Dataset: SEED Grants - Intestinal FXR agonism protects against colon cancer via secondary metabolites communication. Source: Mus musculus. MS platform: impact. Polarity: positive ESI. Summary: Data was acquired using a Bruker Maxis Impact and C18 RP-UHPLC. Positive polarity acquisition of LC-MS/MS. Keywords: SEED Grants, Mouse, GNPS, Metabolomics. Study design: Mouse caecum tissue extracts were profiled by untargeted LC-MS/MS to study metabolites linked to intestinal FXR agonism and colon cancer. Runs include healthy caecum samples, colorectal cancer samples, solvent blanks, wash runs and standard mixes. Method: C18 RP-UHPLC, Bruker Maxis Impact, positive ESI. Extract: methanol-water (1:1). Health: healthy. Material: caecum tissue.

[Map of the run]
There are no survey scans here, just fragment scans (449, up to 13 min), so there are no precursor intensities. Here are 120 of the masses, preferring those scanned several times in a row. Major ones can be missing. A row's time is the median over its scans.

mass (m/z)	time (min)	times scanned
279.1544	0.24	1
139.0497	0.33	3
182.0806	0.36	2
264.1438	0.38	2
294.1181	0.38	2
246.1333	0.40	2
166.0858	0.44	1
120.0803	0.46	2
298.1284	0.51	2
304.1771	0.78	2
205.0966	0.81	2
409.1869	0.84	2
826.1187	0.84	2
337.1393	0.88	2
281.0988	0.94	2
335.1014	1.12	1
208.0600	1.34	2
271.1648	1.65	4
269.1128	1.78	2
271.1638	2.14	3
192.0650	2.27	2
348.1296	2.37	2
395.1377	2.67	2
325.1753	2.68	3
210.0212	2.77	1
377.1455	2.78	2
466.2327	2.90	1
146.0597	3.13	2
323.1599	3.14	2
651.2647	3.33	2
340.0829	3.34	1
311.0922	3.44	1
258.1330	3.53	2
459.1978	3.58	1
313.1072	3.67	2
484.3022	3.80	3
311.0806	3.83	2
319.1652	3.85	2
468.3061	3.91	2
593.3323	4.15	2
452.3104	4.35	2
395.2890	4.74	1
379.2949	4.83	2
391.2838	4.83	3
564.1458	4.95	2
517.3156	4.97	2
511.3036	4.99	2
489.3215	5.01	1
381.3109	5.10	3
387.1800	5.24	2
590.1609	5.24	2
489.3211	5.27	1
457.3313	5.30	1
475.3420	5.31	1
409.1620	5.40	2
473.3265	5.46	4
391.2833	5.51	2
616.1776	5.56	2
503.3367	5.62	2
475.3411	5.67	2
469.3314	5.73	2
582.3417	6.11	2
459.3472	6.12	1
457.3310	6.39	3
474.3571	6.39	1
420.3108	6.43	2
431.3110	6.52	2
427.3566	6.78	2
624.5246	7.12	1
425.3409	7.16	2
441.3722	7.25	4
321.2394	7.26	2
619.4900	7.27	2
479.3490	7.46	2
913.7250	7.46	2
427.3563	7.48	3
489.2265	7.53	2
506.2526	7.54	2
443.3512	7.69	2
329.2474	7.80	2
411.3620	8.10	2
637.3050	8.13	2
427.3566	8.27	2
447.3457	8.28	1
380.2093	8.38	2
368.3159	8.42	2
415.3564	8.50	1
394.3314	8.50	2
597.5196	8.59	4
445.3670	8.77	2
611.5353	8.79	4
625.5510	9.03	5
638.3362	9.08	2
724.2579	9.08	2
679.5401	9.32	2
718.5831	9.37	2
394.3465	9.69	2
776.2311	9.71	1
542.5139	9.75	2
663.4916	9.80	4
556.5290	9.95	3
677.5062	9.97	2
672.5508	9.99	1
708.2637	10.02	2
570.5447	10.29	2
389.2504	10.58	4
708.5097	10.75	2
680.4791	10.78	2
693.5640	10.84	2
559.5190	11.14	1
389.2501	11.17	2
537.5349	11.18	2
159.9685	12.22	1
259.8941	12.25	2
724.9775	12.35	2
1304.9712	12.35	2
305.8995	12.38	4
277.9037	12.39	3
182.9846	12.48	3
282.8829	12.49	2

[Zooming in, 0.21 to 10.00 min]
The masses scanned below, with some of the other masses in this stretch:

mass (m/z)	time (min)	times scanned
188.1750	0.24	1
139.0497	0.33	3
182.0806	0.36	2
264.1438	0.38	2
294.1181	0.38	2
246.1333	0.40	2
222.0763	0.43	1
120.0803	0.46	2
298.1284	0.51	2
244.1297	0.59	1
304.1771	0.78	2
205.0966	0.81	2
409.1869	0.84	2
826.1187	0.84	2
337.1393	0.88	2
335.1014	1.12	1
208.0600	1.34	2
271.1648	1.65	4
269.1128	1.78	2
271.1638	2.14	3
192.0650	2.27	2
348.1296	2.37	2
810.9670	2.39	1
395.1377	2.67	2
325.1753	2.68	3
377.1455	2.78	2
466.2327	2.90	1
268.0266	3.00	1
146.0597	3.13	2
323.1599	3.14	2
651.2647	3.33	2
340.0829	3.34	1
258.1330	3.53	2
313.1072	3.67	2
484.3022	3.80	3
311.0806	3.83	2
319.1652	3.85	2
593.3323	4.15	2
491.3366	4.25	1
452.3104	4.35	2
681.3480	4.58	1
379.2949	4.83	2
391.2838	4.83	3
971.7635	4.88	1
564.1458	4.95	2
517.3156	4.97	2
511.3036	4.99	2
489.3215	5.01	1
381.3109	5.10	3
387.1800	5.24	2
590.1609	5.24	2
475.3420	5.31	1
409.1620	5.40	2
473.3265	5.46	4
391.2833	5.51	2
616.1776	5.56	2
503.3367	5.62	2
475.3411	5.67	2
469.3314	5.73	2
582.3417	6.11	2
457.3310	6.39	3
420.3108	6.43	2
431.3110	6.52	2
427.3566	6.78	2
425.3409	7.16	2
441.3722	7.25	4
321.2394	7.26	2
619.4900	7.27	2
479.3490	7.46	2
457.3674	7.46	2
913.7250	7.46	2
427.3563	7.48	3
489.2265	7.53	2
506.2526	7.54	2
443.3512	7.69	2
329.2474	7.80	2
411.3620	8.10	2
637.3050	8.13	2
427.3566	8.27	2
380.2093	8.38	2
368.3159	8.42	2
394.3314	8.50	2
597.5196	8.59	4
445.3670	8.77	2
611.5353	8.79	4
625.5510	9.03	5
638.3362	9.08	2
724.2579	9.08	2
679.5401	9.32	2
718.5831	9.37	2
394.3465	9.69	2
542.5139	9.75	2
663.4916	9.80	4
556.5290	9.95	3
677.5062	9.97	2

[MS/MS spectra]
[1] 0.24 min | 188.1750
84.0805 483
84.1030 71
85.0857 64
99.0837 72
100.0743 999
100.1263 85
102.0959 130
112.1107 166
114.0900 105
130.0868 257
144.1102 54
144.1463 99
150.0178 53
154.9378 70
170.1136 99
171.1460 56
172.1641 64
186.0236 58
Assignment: Ion C9H22N3O+, likely [M+H]+ of C9H21N3O; structure open.

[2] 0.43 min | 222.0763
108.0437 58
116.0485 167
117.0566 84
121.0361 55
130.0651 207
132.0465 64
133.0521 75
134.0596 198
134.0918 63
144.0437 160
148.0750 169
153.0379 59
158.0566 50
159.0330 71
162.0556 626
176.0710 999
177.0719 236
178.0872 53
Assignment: Best ion formula, uncertain: C11H12NO4+.

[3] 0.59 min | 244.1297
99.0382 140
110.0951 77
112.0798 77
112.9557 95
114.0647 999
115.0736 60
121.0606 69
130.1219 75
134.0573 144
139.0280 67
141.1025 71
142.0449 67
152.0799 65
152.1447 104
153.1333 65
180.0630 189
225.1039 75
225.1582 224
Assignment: Low-mass fragments fit 141.1025 C7H13N2O+.

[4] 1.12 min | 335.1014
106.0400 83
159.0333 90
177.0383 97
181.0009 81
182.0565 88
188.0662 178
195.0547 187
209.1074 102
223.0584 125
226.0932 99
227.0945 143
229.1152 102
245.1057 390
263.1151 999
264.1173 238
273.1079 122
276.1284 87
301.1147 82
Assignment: Candidate ion formulas, none certain: C11H19N4O6S+ 0.12.

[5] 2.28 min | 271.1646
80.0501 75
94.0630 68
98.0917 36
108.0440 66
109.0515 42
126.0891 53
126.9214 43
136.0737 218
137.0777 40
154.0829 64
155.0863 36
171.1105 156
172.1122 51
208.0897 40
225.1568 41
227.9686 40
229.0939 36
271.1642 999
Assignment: Low-mass fragments fit 108.0440 C6H6NO+.

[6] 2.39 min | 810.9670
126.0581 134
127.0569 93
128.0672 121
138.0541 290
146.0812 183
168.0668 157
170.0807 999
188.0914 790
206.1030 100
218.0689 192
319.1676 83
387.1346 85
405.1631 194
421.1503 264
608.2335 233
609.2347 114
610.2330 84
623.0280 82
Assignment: Low-mass fragments fit 170.0807 C8H12NO3+, 146.0812 C6H12NO3+.

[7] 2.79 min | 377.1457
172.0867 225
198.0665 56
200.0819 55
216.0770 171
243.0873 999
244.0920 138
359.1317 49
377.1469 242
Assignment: Level 3: C17H20N4O6 | [M+H]+ | Riboflavin or isomer | c1(=O)nc2n(CC(O)C(O)C(O)CO)c3cc(C)c(C)cc3nc-2c(=O)[nH]1. Compound class: Organoheterocyclic compounds / Pteridines and derivatives.
Peaks: 377.1469: C17H21N4O6+ (precursor); 243.0873: C12H11N4O2+; 200.0819: C11H10N3O+; 172.0867: C10H10N3+

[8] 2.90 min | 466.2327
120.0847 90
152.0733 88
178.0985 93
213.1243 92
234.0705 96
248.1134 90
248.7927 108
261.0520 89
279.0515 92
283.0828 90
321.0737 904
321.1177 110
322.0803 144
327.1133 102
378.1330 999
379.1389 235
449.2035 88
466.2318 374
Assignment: Best ion formula, uncertain: C26H32N3O5+. Estimated probability 0.80.
Peaks: 466.2318: C26H32N3O5+ (precursor); 449.2035: C26H29N2O5+ (NH3 lost); 378.1330: C22H20NO5+ (C4H12N2 lost); 322.0803: C17H12N3O4+; 321.0737: C19H13O5+

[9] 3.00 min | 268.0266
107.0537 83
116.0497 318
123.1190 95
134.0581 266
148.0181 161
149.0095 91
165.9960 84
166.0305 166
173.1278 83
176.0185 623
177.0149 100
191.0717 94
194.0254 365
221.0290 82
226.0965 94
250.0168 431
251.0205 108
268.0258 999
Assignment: Best ion formula, uncertain: C11H10NO5S+.

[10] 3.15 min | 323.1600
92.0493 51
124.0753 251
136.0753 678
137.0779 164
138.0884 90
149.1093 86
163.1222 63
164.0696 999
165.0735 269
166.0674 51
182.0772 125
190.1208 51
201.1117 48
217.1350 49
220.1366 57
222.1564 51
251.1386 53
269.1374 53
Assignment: The ion is C16H23N2O5+. Estimated probability 0.98.
Peaks: 269.1374: C14H21O5+ (C2H2N2 lost); 251.1386: C13H19N2O3+ (C3H4O2 lost); 201.1117: C10H17O4+; 164.0696: C9H10NO2+; 163.1222: C10H15N2+; 136.0753: C8H10NO+; 124.0753: C7H10NO+; 92.0493: C6H6N+

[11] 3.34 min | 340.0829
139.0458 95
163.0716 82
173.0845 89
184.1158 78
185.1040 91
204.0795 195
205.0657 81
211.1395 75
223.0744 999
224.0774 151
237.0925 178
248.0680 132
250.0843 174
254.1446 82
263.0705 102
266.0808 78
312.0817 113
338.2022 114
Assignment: Best ion formula, uncertain: C18H14NO6+. A better scan would help confirm this. Estimated probability 0.74.
Candidates for C18H13NO6 [M+H]+, with the chance of each: 3,4-bis(4-hydroxyphenyl)-1H-pyrrole-2,5-dicarboxylic acid, O=C(O)c1[nH]c(C(=O)O)c(-c2ccc(O)cc2)c1-c1ccc(O)cc1, p=0.24; 3,4-bis(3-hydroxyphenyl)-1H-pyrrole-2,5-dicarboxylic acid, O=C(O)c1[nH]c(C(=O)O)c(-c2cccc(O)c2)c1-c1cccc(O)c1, p=0.08; O=C(O)c1ccc2nc(C(=O)O)cc(Cc3ccc(O)c(O)c3)c2c1, p=0.07; O=C(O)c1cc2cc(O)c(O)cc2c(Cc2ccc3c(c2)OCO3)n1, p=0.03; something else, p=0.58
Peaks: 266.0808: C16H12NO3+ (C2H2O3 lost); 263.0705: C17H11O3+ (CH3NO3 lost); 250.0843: C16H12NO2+ (C2H2O4 lost); 223.0744: C15H11O2+; 204.0795: C15H10N+

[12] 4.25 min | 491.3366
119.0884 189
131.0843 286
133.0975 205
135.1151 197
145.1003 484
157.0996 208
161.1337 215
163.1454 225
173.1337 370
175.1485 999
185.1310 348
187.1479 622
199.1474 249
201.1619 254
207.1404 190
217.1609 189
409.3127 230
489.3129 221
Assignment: Low-mass fragments fit 145.1003 C11H13+.

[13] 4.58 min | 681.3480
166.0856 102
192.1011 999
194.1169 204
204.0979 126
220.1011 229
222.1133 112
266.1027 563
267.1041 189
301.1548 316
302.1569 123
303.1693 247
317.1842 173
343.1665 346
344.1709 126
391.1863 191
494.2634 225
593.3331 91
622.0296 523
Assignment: Best ion formula, uncertain: C36H49N4O9+. Estimated probability 0.57.
Peaks: 593.3331: C33H45N4O6+ (C3H4O3 lost); 494.2634: C28H36N3O5+; 391.1863: C20H27N2O6+; 317.1842: C18H25N2O3+; 303.1693: C17H23N2O3+; 301.1548: C17H21N2O3+; 266.1027: C13H16NO5+; 222.1133: C15H14N2+•; 204.0979: C7H14N3O4+; 194.1169: C11H16NO2+; 192.1011: C11H14NO2+; 166.0856: C9H12NO2+

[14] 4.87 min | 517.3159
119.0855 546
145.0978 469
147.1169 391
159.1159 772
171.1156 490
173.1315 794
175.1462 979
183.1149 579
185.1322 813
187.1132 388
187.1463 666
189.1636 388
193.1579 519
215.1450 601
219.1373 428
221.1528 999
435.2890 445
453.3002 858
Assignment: Ion C30H45O7+, likely [M+H]+ of C30H44O7; structure open. Estimated probability 0.93.
Peaks: 453.3002: C29H41O4+ (CH2O2 + H2O lost); 435.2890: C29H39O3+; 221.1528: C14H21O2+; 219.1373: C14H19O2+; 193.1579: C13H21O+; 189.1636: C14H21+; 185.1322: C14H17+; 173.1315: C13H17+; 171.1156: C13H15+; 159.1159: C12H15+; 147.1169: C11H15+; 119.0855: C9H11+

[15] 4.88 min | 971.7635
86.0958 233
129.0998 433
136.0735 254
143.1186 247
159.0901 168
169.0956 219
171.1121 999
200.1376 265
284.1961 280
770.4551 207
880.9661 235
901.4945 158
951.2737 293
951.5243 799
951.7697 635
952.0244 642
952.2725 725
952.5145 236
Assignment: Low-mass fragments fit 86.0958 C5H12N+.

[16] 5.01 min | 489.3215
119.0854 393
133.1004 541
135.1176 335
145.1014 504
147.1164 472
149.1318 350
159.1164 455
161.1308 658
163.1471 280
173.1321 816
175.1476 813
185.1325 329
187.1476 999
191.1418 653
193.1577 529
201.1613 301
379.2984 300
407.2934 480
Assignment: Ion C29H45O6+, likely [M+H]+ of C29H44O6; structure open. Estimated probability 0.90.
Candidates for C29H44O6 [M+H]+, with the chance of each: CC1(C)CCC2(C(=O)O)CCC3=C(CCC4C3(C)CCC3C4(C)CC(O)C(O)C3(C)C(=O)O)C2C1, p=0.15; something else, p=0.85
Peaks: 407.2934: C28H39O2+; 379.2984: C27H39O+; 193.1577: C13H21O+; 191.1418: C13H19O+; 187.1476: C14H19+; 185.1325: C14H17+; 175.1476: C13H19+; 173.1321: C13H17+; 163.1471: C12H19+; 159.1164: C12H15+; 149.1318: C11H17+; 147.1164: C11H15+; 145.1014: C11H13+; 133.1004: C10H13+; 119.0854: C9H11+

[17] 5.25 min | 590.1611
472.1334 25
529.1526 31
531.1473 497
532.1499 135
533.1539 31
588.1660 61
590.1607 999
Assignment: Level 4: C28H22F2N7O6+.

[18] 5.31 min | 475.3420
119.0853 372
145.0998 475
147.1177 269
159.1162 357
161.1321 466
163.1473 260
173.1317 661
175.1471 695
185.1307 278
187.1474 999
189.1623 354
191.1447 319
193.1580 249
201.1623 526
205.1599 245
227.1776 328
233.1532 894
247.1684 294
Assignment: Ion C29H47O5+, likely [M+H]+ of C29H46O5; structure open. Estimated probability 0.92. Likely class: Prenol lipids.
Peaks: 247.1684: C16H23O2+; 233.1532: C15H21O2+; 227.1776: C17H23+; 201.1623: C15H21+; 193.1580: C13H21O+; 189.1623: C14H21+; 187.1474: C14H19+; 175.1471: C13H19+; 173.1317: C13H17+; 163.1473: C12H19+; 161.1321: C12H17+; 159.1162: C12H15+; 145.0998: C11H13+; 119.0853: C9H11+

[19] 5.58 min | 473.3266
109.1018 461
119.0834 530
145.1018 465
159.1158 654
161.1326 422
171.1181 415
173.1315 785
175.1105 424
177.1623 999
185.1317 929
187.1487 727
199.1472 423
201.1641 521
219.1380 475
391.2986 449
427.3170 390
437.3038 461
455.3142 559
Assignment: Ion C29H45O5+, likely [M+H]+ of C29H44O5; structure open. Estimated probability 0.89.
Peaks: 455.3142: C29H43O4+ (H2O lost); 437.3038: C29H41O3+ (2 H2O lost); 391.2986: C28H39O+; 219.1380: C14H19O2+; 201.1641: C15H21+; 199.1472: C15H19+; 185.1317: C14H17+; 177.1623: C13H21+; 175.1105: C12H15O+; 173.1315: C13H17+; 161.1326: C12H17+; 159.1158: C12H15+; 109.1018: C8H13+

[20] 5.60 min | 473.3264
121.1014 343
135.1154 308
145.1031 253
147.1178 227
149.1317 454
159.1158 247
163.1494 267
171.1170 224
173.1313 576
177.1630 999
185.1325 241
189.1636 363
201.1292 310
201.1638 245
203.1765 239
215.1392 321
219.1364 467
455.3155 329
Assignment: The ion is C29H45O5+. Estimated probability 0.96.
Peaks: 455.3155: C29H43O4+ (H2O lost); 219.1364: C14H19O2+; 201.1638: C15H21+; 189.1636: C14H21+; 185.1325: C14H17+; 177.1630: C13H21+; 173.1313: C13H17+; 171.1170: C13H15+; 159.1158: C12H15+; 149.1317: C11H17+; 135.1154: C10H15+; 121.1014: C9H13+

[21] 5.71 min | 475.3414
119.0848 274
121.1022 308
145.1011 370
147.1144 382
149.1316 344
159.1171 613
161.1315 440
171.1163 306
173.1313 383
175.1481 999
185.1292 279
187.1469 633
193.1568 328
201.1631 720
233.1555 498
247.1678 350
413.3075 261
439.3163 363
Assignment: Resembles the [M+H]+ spectrum of ilexgeninA (CC1CCC2(C(=O)O)CCC3(C)C(=CCC4C5(C)CCC(O)C(C)(C(=O)O)C5CCC43C)C2C1(C)O, m/z 503.3367); the precursor differs by -CO. 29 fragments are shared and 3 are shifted. That gives C29H46O5 ([M+H]+). The scaffold is a hypothesis.
Peaks: 247.1678: C16H23O2+; 201.1631: C15H21+; 187.1469: C14H19+; 175.1481: C13H19+; 173.1313: C13H17+; 171.1163: C13H15+; 161.1315: C12H17+; 159.1171: C12H15+; 149.1316: C11H17+; 145.1011: C11H13+; 119.0848: C9H11+

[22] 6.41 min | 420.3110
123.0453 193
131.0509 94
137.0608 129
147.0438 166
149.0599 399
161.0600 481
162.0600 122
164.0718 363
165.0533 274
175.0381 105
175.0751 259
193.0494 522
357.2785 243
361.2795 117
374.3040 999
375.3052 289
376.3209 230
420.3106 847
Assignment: Ion C25H42NO4+, likely [M+H]+ of C25H41NO4; structure open. Estimated probability 0.95.
Candidates for C25H41NO4 [M+H]+, with the chance of each: CCCCCCCCCCCCCCCC1NC(C(=O)O)Cc2cc(O)c(O)cc21 (in silico), p=0.16; something else, p=0.84
Peaks: 420.3106: C25H42NO4+ (precursor); 376.3209: C24H42NO2+ (CO2 lost); 374.3040: C24H40NO2+ (CH2O2 lost); 357.2785: C24H37O2+ (CH5NO2 lost); 193.0494: C10H9O4+; 175.0751: C11H11O2+; 175.0381: C10H7O3+; 165.0533: C9H9O3+; 161.0600: C10H9O2+; 149.0599: C9H9O2+; 147.0438: C9H7O2+

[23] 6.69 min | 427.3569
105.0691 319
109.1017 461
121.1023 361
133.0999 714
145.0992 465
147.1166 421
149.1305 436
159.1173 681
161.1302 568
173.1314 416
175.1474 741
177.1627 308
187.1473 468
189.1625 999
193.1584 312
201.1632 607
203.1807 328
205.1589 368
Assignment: The ion is C29H47O2+. Estimated probability 1.00.
Peaks: 205.1589: C14H21O+; 201.1632: C15H21+; 193.1584: C13H21O+; 189.1625: C14H21+; 187.1473: C14H19+; 177.1627: C13H21+; 175.1474: C13H19+; 173.1314: C13H17+; 147.1166: C11H15+; 133.0999: C10H13+; 109.1017: C8H13+; 105.0691: C8H9+

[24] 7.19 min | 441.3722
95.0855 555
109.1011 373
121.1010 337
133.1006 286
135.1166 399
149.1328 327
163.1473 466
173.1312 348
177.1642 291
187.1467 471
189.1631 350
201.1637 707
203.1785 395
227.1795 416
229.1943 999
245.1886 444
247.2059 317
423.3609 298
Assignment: C30H48O2, seen as [M+H]+. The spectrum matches Soyaspongenol C, CC1(C)C=CC2(C)CCC3(C)C(=CCC4C5(C)CCC(O)C(C)(CO)C5CCC43C)C2C1 (MSI level 2). Class: Lipids and lipid-like molecules / Prenol lipids.
Peaks: 423.3609: C30H47O+ (H2O lost); 247.2059: C17H27O+; 229.1943: C17H25+; 227.1795: C17H23+; 203.1785: C15H23+; 201.1637: C15H21+; 189.1631: C14H21+; 187.1467: C14H19+; 173.1312: C13H17+; 163.1473: C12H19+; 149.1328: C11H17+; 135.1166: C10H15+; 133.1006: C10H13+; 121.1010: C9H13+; 109.1011: C8H13+; 95.0855: C7H11+

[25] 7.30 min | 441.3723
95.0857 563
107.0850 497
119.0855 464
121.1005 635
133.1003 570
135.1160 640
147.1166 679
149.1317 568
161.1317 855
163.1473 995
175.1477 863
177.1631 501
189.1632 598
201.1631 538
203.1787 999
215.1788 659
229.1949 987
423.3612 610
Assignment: [M+H]+, C30H48O2, CC1(C)C=CC2(C)CCC3(C)C(=CCC4C5(C)CCC(O)C(C)(CO)C5CCC43C)C2C1, Soyaspongenol C [level 2]. Class: Prenol lipids.
Peaks: 423.3612: C30H47O+ (H2O lost); 229.1949: C17H25+; 215.1788: C16H23+; 203.1787: C15H23+; 201.1631: C15H21+; 189.1632: C14H21+; 177.1631: C13H21+; 175.1477: C13H19+; 163.1473: C12H19+; 161.1317: C12H17+; 149.1317: C11H17+; 147.1166: C11H15+; 135.1160: C10H15+; 133.1003: C10H13+; 121.1005: C9H13+; 119.0855: C9H11+; 107.0850: C8H11+; 95.0857: C7H11+

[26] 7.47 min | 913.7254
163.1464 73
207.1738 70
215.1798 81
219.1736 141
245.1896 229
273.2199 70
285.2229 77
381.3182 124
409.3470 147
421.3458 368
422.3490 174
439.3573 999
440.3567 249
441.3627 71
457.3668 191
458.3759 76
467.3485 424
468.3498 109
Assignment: The ion is C60H97O6+. Estimated probability 0.93. Likely class: Prenol lipids.
Peaks: 467.3485: C31H47O3+; 457.3668: C30H49O3+; 439.3573: C30H47O2+; 421.3458: C30H45O+; 409.3470: C29H45O+; 273.2199: C19H29O+; 245.1896: C17H25O+; 219.1736: C15H23O+; 207.1738: C14H23O+

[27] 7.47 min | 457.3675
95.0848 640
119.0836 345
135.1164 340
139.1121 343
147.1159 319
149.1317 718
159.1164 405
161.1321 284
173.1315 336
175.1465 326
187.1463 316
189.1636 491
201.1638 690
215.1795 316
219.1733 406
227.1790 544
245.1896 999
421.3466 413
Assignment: The ion is C30H49O3+. Estimated probability 1.00.
Peaks: 421.3466: C30H45O+ (2 H2O lost); 245.1896: C17H25O+; 227.1790: C17H23+; 219.1733: C15H23O+; 215.1795: C16H23+; 201.1638: C15H21+; 189.1636: C14H21+; 173.1315: C13H17+; 161.1321: C12H17+; 159.1164: C12H15+; 149.1317: C11H17+; 147.1159: C11H15+; 139.1121: C9H15O+; 135.1164: C10H15+; 95.0848: C7H11+

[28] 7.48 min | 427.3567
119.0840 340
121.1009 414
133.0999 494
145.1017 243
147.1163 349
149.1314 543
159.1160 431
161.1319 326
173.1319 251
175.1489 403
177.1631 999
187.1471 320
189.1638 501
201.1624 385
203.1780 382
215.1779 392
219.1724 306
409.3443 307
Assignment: The ion is C29H47O2+. Estimated probability 1.00.
Peaks: 409.3443: C29H45O+ (H2O lost); 215.1779: C16H23+; 203.1780: C15H23+; 201.1624: C15H21+; 189.1638: C14H21+; 187.1471: C14H19+; 177.1631: C13H21+; 173.1319: C13H17+; 161.1319: C12H17+; 159.1160: C12H15+; 149.1314: C11H17+; 147.1163: C11H15+; 145.1017: C11H13+; 133.0999: C10H13+; 121.1009: C9H13+

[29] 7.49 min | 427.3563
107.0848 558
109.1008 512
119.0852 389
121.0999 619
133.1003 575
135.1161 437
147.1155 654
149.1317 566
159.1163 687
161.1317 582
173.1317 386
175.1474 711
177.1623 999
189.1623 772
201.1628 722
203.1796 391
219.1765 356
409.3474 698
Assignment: The ion is C29H47O2+. Estimated probability 1.00.
Peaks: 203.1796: C15H23+; 201.1628: C15H21+; 189.1623: C14H21+; 177.1623: C13H21+; 175.1474: C13H19+; 173.1317: C13H17+; 161.1317: C12H17+; 159.1163: C12H15+; 149.1317: C11H17+; 147.1155: C11H15+; 135.1161: C10H15+; 133.1003: C10H13+; 121.0999: C9H13+; 119.0852: C9H11+; 109.1008: C8H13+; 107.0848: C8H11+

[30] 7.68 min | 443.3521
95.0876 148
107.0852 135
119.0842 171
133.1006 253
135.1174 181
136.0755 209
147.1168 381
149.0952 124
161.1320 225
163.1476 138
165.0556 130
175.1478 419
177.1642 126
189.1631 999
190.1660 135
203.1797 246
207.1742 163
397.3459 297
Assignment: The ion is C29H47O3+. Estimated probability 0.99.
Candidates for C29H46O3 [M+H]+, with the chance of each: CC(=O)C1CCC2(C=O)CCC3(C)C(CCC4C5(C)CCC(O)C(C)(C)C5CCC43C)C12, p=0.18; C=C(C)C1CCC2(C(=O)O)CCC3C(CCC4C3(C)CCC3C(C)(C)C(O)CCC34C)C12, p=0.08; something else, p=0.74
Peaks: 397.3459: C28H45O+ (CH2O2 lost); 207.1742: C14H23O+; 203.1797: C15H23+; 189.1631: C14H21+; 175.1478: C13H19+; 163.1476: C12H19+; 161.1320: C12H17+; 149.0952: C10H13O+; 147.1168: C11H15+; 133.1006: C10H13+; 119.0842: C9H11+; 107.0852: C8H11+

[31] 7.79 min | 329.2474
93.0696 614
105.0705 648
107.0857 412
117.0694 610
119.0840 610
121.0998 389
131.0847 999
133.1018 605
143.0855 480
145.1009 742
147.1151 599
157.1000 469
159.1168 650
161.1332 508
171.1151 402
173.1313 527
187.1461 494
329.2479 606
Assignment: The ion is C22H33O2+. Estimated probability 1.00.
Peaks: 329.2479: C22H33O2+ (precursor); 173.1313: C13H17+; 159.1168: C12H15+; 157.1000: C12H13+; 145.1009: C11H13+; 143.0855: C11H11+; 131.0847: C10H11+; 121.0998: C9H13+; 117.0694: C9H9+; 107.0857: C8H11+; 105.0705: C8H9+; 93.0696: C7H9+

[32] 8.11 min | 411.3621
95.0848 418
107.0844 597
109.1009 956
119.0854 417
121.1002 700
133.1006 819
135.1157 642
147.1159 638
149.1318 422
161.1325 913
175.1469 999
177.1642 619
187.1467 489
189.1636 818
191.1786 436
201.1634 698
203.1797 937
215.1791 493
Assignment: Level 3: related to the [M+H]+ ion of Soyaspongenol C, CC1(C)C=CC2(C)CCC3(C)C(=CCC4C5(C)CCC(O)C(C)(CO)C5CCC43C)C2C1, with -CH2O (-30.0106 Da). 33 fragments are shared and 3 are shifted. Formula C29H46O, [M+H]+. The link is tentative.
Peaks: 215.1791: C16H23+; 203.1797: C15H23+; 201.1634: C15H21+; 191.1786: C14H23+; 189.1636: C14H21+; 187.1467: C14H19+; 175.1469: C13H19+; 161.1325: C12H17+; 149.1318: C11H17+; 147.1159: C11H15+; 135.1157: C10H15+; 133.1006: C10H13+; 121.1002: C9H13+; 119.0854: C9H11+; 109.1009: C8H13+; 107.0844: C8H11+; 95.0848: C7H11+

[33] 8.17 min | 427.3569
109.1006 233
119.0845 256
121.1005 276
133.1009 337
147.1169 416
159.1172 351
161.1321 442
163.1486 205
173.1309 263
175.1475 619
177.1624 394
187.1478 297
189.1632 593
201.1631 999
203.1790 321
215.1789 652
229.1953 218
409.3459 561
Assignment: The ion is C29H47O2+. Estimated probability 1.00.
Peaks: 409.3459: C29H45O+ (H2O lost); 229.1953: C17H25+; 215.1789: C16H23+; 203.1790: C15H23+; 201.1631: C15H21+; 189.1632: C14H21+; 187.1478: C14H19+; 177.1624: C13H21+; 175.1475: C13H19+; 173.1309: C13H17+; 161.1321: C12H17+; 159.1172: C12H15+; 147.1169: C11H15+; 133.1009: C10H13+; 121.1005: C9H13+; 119.0845: C9H11+; 109.1006: C8H13+

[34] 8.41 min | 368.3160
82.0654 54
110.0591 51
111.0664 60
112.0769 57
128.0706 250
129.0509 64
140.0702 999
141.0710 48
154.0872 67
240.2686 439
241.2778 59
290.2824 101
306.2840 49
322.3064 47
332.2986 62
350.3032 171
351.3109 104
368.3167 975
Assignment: The ion is C22H42NO3+. Estimated probability 0.94.
Peaks: 368.3167: C22H42NO3+ (precursor); 350.3032: C22H40NO2+ (H2O lost); 290.2824: C20H36N+ (C2H6O3 lost); 240.2686: C16H34N+; 140.0702: C7H10NO2+; 128.0706: C6H10NO2+; 110.0591: C6H8NO+; 82.0654: C5H8N+

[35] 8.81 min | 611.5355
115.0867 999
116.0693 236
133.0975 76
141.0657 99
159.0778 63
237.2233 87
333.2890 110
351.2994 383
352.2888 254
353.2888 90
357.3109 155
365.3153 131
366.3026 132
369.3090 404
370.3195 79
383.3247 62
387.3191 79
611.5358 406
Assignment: Ion C36H71N2O5+, likely [M+H]+ of C36H70N2O5; structure open. Estimated probability 0.96. Likely class: Carboxylic acids and derivatives.
Candidates for C36H70N2O5 [M+H]+, with the chance of each: CCCCCCCCCCCCCC(CC(=O)NC(CCCN)C(=O)O)OC(=O)CCCCCCCCCCCC(C)C (in silico), p=0.08; CCCCCCCCCCCCCCC(=O)OC(CCCCCCCCCCCCC)CC(=O)NC(CCCN)C(=O)O (in silico), p=0.03; CC(C)CCCCCCCCCCCC(=O)OC(CCCCCCCCCCC(C)C)CC(=O)NC(CCCN)C(=O)O (in silico), p=0.03; something else, p=0.86
Peaks: 611.5358: C36H71N2O5+ (precursor); 387.3191: C21H43N2O4+; 383.3247: C22H43N2O3+; 369.3090: C21H41N2O3+; 365.3153: C22H41N2O2+; 357.3109: C20H41N2O3+; 351.2994: C21H39N2O2+; 333.2890: C21H37N2O+; 141.0657: C6H9N2O2+; 133.0975: C5H13N2O2+; 116.0693: C5H10NO2+; 115.0867: C5H11N2O+

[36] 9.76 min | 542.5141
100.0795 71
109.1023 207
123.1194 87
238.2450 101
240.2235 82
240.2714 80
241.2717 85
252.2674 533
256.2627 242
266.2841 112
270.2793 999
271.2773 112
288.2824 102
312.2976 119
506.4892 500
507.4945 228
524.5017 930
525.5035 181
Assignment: Ion C33H68NO4+, likely [M+H]+ of C33H67NO4; structure open. Estimated probability 0.95. Likely class: Sphingolipids.
Peaks: 524.5017: C33H66NO3+ (H2O lost); 506.4892: C33H64NO2+ (2 H2O lost); 270.2793: C17H36NO+; 266.2841: C18H36N+; 256.2627: C16H34NO+; 252.2674: C17H34N+

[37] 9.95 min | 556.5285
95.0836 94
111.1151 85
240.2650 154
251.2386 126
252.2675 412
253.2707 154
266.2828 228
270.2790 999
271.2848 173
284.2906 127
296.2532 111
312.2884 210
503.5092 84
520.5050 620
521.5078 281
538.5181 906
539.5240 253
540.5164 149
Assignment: Ion C34H70NO4+, likely [M+H]+ of C34H69NO4; structure open. Estimated probability 0.96. Likely class: Sphingolipids.
Peaks: 538.5181: C34H68NO3+ (H2O lost); 520.5050: C34H66NO2+ (2 H2O lost); 312.2884: C19H38NO2+; 270.2790: C17H36NO+; 266.2828: C18H36N+; 252.2675: C17H34N+

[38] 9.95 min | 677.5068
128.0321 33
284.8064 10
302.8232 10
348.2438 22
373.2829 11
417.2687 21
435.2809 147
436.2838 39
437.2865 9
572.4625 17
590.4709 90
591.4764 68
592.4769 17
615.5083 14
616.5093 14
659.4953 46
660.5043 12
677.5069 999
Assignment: Ion C37H70N2NaO7+, likely [M+Na]+ of C37H70N2O7; structure open. Estimated probability 0.95. Likely class: Carboxylic acids and derivatives.
Candidates for C37H70N2O7 [M+Na]+, with the chance of each: CC(C)CCCCCCCCCCCC(=O)OC(CCCCCCCCCCCC(C)C)CC(=O)NCC(=O)NC(CO)C(=O)O, p=0.48; NAGlySer 15:0/17:0, CCCCCCCCCCCCCCC(=O)OC(CCCCCCCC)CCCCCCCC(=O)NCC(=O)NC(CO)C(=O)O, p=0.07; CCCC(C)CCCCCCCCCC(CC(=O)NCC(=O)NC(CO)C(=O)O)OC(=O)CCCCCCCCCCCC(C)C, p=0.05; something else, p=0.40
Peaks: 677.5069: C37H70N2NaO7+ (precursor); 659.4953: C37H68N2NaO6+ (H2O lost); 590.4709: C34H65NNaO5+ (C3H5NO2 lost); 572.4625: C34H63NNaO4+; 435.2809: C22H40N2NaO5+; 373.2829: C21H38N2NaO2+; 348.2438: C25H32O+•; 128.0321: C3H7NNaO3+

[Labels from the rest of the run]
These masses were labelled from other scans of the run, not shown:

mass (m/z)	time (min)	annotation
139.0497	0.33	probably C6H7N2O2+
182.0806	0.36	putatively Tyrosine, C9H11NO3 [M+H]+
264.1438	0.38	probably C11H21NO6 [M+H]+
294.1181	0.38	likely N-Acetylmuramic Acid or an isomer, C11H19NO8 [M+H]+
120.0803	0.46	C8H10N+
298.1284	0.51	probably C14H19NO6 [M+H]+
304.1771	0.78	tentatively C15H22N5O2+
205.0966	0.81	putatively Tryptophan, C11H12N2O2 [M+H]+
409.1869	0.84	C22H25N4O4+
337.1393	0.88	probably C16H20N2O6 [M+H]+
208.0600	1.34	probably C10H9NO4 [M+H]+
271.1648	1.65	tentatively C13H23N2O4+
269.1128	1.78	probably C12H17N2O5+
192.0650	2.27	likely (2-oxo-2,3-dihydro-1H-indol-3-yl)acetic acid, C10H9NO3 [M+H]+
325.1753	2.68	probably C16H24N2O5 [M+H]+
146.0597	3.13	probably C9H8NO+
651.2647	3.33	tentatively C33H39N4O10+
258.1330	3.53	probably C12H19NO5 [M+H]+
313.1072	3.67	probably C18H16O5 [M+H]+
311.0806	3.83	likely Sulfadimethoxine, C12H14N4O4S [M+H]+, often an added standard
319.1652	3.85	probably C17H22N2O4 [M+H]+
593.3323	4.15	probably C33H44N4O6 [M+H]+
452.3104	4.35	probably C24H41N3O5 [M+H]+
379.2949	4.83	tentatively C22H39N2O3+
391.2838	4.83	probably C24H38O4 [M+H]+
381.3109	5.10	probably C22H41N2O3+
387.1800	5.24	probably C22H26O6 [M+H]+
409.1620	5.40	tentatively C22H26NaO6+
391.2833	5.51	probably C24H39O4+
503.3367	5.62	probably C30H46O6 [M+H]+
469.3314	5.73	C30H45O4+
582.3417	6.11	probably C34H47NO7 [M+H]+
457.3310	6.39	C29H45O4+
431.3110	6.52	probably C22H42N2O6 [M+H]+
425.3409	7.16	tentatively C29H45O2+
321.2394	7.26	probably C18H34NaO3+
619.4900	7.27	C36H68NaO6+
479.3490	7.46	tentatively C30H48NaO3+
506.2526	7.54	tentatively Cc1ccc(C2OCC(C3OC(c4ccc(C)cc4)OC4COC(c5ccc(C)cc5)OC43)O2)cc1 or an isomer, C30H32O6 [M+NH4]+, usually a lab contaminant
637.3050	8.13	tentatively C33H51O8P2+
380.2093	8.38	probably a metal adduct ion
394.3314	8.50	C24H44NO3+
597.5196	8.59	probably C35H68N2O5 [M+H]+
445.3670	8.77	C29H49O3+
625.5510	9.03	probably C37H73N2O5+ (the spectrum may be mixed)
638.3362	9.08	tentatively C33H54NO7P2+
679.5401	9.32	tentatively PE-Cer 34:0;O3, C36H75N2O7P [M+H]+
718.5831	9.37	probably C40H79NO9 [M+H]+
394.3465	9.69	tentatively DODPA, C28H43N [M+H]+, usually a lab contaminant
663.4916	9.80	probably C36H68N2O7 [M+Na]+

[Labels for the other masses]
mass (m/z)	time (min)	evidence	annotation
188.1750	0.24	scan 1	probably C9H21N3O [M+H]+
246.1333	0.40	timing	probably [M+H-H2O]+ of the molecule that gives 264.1438 (C11H21NO6)
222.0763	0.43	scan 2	tentatively C11H12NO4+
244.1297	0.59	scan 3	unassigned
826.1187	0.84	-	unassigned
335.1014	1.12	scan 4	unassigned
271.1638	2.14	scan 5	unassigned
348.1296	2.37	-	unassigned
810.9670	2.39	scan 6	unassigned
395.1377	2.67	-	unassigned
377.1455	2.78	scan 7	tentatively Riboflavin or an isomer, C17H20N4O6 [M+H]+
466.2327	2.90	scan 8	tentatively C26H32N3O5+
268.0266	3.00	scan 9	tentatively C11H10NO5S+
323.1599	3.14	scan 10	C16H23N2O5+
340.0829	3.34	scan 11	tentatively C18H14NO6+
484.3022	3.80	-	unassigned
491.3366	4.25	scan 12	unassigned
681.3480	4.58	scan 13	tentatively C36H49N4O9+
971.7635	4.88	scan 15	unassigned
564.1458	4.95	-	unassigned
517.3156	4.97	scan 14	probably C30H44O7 [M+H]+
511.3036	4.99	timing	probably [M+Na]+ of the molecule that gives 489.3215 (C29H44O6)
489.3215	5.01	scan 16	probably C29H44O6 [M+H]+
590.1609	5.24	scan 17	C28H22F2N7O6+
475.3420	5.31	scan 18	probably C29H46O5 [M+H]+
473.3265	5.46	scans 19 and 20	probably C29H44O5 [M+H]+
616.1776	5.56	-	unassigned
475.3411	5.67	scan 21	probably C29H46O5 [M+H]+
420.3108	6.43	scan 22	probably C25H41NO4 [M+H]+
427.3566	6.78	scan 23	C29H47O2+
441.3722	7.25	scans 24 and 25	putatively Soyaspongenol C, C30H48O2 [M+H]+
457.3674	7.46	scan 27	C30H49O3+
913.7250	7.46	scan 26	C60H97O6+
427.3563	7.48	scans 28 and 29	C29H47O2+
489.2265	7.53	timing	probably [M+H]+ of the molecule that gives 506.2526 (C30H32O6), usually a lab contaminant
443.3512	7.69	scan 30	C29H47O3+
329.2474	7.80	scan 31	C22H33O2+
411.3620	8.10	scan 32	probably C29H46O [M+H]+
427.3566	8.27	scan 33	C29H47O2+
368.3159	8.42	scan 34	C22H42NO3+
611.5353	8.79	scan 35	probably C36H70N2O5 [M+H]+
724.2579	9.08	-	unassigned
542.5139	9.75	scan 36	probably C33H67NO4 [M+H]+
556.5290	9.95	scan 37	probably C34H69NO4 [M+H]+
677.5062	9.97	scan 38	probably C37H70N2O7 [M+Na]+

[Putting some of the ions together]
- At 0.38 min, 2 masses probably come from one molecule, C11H21NO6: 264.1438 [M+H]+ and 246.1333 [M+H-H2O]+.
- At 5.01 min, 2 masses probably come from one molecule, C29H44O6: 489.3215 [M+H]+ and 511.3036 [M+Na]+.
- At 7.54 min, 2 masses probably come from one molecule, tentatively Cc1ccc(C2OCC(C3OC(c4ccc(C)cc4)OC4COC(c5ccc(C)cc5)OC43)O2)cc1 or an isomer (C30H32O6), usually a lab contaminant: 506.2526 [M+NH4]+ and 489.2265 [M+H]+.